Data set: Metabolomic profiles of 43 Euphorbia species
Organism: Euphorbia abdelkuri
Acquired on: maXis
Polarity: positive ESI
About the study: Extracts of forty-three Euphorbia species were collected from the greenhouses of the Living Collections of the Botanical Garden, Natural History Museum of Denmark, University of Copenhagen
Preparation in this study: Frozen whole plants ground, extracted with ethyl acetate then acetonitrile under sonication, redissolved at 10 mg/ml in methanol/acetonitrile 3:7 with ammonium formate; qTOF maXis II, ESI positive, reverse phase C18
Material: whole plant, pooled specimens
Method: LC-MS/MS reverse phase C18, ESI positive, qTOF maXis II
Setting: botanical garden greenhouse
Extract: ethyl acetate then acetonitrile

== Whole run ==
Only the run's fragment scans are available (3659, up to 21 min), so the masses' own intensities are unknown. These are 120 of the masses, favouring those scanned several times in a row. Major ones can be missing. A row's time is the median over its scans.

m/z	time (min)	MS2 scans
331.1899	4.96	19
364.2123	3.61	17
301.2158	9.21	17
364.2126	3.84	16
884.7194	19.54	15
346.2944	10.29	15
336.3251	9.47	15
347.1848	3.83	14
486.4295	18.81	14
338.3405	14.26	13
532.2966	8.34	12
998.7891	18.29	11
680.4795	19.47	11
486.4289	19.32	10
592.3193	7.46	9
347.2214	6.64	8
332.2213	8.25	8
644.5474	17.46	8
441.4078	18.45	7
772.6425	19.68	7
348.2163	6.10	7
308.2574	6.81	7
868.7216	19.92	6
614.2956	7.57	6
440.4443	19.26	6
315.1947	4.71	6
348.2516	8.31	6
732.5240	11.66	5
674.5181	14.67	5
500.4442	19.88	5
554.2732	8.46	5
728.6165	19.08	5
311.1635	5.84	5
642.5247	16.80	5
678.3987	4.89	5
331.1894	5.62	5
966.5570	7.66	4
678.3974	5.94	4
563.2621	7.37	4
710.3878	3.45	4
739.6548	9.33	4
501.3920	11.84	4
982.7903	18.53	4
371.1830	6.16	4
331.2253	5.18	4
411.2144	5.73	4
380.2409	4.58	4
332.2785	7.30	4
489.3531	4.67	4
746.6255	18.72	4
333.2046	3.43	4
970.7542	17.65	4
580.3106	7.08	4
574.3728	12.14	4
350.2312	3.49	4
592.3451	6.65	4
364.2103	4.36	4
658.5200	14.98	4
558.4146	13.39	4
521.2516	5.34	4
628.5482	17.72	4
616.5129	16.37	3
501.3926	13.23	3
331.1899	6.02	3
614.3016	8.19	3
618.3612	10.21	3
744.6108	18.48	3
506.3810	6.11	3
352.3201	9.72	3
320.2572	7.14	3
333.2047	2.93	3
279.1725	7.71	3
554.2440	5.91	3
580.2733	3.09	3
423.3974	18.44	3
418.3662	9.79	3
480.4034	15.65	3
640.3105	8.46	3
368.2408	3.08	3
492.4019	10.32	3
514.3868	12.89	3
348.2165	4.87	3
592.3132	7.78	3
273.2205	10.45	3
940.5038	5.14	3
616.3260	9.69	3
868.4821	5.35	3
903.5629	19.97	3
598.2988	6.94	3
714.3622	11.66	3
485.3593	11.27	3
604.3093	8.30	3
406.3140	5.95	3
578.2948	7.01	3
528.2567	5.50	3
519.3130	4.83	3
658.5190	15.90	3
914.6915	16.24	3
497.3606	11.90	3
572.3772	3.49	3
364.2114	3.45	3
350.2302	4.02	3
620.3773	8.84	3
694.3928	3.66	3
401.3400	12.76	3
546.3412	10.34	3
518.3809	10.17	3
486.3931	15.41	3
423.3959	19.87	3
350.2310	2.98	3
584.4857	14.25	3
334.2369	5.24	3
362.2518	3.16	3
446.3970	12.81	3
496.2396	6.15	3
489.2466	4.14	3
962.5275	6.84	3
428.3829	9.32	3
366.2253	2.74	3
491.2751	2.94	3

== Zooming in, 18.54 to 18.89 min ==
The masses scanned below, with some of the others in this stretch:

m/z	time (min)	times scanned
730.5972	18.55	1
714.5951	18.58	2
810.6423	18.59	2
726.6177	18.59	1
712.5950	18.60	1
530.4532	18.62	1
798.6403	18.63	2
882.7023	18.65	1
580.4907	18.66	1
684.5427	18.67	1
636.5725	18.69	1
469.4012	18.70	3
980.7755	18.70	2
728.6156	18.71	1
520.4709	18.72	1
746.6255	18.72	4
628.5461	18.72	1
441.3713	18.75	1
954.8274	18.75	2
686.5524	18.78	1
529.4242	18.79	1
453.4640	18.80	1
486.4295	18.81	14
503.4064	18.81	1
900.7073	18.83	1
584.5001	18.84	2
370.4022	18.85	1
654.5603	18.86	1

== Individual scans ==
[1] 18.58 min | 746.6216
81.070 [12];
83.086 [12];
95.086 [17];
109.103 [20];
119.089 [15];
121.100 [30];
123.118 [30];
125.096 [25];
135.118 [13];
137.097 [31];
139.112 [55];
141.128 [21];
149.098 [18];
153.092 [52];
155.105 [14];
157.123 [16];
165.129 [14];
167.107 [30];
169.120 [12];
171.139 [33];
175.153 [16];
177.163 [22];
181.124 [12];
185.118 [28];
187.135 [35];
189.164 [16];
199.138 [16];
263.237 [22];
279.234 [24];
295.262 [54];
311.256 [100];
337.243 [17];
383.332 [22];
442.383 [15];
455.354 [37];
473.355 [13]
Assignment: Small ions: 83.086 C6H11+.

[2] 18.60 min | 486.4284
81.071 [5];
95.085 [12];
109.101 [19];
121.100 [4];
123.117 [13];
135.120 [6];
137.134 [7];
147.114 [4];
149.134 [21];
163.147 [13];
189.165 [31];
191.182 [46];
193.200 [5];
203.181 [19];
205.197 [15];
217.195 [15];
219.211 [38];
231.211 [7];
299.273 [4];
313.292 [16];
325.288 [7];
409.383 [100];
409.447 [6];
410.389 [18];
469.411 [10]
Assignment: Small ions: 163.147 C12H19+, 95.085 C7H11+.

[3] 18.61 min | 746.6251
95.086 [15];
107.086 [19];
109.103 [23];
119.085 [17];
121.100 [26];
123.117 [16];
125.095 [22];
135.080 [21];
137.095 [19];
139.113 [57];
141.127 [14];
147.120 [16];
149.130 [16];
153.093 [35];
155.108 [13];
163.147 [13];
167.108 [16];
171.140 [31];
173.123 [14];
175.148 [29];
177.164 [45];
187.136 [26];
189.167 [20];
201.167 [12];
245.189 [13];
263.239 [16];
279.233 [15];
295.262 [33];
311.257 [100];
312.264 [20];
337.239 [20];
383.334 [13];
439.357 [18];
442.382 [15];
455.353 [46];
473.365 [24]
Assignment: Small ions: 163.147 C12H19+, 141.127 C9H17O+, 135.080 C9H11O+, 125.095 C8H13O+, 119.085 C9H11+, 95.086 C7H11+.

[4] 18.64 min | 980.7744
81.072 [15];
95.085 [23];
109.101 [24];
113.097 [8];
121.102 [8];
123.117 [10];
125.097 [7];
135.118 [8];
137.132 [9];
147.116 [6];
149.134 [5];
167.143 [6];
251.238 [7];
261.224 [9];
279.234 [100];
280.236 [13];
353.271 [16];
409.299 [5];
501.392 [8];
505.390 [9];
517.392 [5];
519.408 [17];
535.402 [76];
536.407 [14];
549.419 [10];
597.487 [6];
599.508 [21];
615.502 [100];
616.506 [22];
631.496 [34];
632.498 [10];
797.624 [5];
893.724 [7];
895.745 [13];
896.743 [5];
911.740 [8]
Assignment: Small ions: 147.116 C11H15+, 137.132 C10H17+, 95.085 C7H11+.

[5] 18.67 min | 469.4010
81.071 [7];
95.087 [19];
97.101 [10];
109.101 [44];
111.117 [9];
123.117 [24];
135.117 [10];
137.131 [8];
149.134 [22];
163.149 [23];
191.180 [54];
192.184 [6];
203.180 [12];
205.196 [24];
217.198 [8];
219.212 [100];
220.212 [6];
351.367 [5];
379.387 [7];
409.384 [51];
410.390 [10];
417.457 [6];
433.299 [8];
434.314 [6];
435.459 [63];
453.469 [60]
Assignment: Small ions: 137.131 C10H17+, 123.117 C9H15+, 111.117 C8H15+, 97.101 C7H13+.

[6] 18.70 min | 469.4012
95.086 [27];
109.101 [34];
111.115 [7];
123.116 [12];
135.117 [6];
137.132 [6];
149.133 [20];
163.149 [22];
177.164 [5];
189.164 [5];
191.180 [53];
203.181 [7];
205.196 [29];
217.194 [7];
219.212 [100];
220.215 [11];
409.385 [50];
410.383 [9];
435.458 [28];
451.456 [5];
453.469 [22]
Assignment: Small ions: 137.132 C10H17+, 135.117 C10H15+, 123.116 C9H15+.

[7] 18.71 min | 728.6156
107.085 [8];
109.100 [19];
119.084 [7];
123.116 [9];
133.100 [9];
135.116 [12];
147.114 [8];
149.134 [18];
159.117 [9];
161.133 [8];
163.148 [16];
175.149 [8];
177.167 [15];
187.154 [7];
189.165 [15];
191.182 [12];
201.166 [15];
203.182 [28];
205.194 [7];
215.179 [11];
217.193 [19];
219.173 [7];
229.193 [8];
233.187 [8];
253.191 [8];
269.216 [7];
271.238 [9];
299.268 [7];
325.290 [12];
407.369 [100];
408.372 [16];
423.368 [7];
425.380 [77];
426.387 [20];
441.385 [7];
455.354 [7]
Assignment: Tentative composition C46H82NO5+.

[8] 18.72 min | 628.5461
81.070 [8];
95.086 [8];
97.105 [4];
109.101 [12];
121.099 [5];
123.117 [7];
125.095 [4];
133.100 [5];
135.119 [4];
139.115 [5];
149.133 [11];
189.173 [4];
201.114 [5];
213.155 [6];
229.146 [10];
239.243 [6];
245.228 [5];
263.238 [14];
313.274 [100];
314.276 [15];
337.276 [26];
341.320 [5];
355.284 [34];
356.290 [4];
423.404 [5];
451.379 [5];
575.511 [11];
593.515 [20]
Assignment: Tentative composition C37H74NO6+.

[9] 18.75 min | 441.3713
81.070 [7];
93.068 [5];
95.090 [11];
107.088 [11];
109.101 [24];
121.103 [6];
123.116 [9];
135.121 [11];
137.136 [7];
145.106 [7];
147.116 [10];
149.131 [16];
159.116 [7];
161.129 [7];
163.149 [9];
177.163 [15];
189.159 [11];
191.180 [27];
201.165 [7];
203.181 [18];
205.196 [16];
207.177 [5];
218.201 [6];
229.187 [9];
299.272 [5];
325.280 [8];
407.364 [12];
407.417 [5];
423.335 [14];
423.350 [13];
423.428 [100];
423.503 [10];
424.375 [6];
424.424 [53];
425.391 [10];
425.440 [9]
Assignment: Small ions: 159.116 C12H15+, 147.116 C11H15+, 123.116 C9H15+, 109.101 C8H13+, 81.070 C6H9+.

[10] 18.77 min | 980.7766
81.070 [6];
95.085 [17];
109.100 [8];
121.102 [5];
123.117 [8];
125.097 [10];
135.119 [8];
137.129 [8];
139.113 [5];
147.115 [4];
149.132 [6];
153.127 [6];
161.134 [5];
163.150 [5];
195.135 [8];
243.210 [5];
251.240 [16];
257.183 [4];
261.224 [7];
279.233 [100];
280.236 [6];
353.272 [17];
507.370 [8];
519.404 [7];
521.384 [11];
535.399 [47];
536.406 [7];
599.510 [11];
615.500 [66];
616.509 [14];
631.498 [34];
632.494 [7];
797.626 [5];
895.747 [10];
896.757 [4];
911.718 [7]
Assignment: Small ions: 153.127 C10H17O+, 109.100 C8H13+, 95.085 C7H11+, 81.070 C6H9+.

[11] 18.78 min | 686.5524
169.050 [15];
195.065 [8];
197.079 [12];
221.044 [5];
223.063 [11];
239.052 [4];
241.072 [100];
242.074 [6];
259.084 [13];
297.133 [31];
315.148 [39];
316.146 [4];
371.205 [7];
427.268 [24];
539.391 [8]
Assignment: Tentative composition C39H76NO8+.

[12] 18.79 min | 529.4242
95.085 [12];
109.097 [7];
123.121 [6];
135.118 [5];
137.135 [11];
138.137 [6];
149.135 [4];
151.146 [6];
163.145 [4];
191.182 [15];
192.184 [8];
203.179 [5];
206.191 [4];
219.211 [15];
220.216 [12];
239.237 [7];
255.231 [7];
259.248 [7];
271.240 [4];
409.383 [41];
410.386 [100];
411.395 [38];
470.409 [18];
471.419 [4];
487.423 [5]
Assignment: Tentative composition C31H61O4S+. Some main peaks are unassigned, so the spectrum may be mixed.

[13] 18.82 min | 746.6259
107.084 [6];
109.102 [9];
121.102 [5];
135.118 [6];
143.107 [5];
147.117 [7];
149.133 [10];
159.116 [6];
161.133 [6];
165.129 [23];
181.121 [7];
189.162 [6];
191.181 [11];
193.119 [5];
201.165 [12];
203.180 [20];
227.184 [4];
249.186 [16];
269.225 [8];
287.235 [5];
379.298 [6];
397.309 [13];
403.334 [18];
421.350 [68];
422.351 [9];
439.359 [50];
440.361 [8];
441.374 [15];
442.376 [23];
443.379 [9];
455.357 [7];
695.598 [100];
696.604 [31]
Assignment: Tentative composition C46H84NO6+. A better scan would help confirm this. Estimated probability 0.89.
Annotated peaks: 107.084: C8H11+; 159.116: C12H15+; 181.121: C11H17O2+; 189.162: C14H21+; 269.225: C20H29+; 287.235: C20H31O+; 379.298: C27H39O+; 397.309: C27H41O2+; 403.334: C30H43+; 421.350: C23H49O6+; 442.376: C30H50O2+•

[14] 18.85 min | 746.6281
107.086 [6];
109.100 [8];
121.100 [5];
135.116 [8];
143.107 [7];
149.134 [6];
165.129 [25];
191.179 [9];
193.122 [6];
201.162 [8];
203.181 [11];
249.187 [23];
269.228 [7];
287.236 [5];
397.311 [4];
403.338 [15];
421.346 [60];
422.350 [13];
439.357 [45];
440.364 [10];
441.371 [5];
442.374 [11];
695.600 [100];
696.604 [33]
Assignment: Tentative composition C46H84NO6+. A better scan would help confirm this.

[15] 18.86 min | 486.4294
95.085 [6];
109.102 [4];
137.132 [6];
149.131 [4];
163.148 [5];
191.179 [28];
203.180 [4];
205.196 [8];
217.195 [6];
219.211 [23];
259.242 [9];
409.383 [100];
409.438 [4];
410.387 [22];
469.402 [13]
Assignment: Neutral losses: NH3 to 469.402. Small ions: 137.132 C10H17+, 95.085 C7H11+.

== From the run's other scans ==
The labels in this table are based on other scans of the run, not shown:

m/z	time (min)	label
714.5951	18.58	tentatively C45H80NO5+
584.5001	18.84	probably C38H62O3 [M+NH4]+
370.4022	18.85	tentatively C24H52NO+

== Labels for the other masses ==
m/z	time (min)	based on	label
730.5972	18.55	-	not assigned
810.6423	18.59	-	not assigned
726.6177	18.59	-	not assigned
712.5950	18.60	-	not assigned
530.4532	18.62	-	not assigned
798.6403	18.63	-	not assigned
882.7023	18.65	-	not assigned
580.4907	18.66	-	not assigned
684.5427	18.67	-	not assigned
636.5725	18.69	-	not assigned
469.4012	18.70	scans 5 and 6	not assigned
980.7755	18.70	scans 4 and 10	not assigned
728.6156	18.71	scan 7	tentatively C46H82NO5+
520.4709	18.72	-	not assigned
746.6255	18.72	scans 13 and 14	tentatively C46H84NO6+
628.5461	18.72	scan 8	tentatively C37H74NO6+
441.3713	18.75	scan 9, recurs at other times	not assigned (perhaps background, or a peak's tail)
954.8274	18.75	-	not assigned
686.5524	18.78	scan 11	tentatively C39H76NO8+
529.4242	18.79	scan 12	tentatively C31H61O4S+ (the spectrum may be mixed)
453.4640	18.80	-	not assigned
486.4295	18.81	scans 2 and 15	not assigned
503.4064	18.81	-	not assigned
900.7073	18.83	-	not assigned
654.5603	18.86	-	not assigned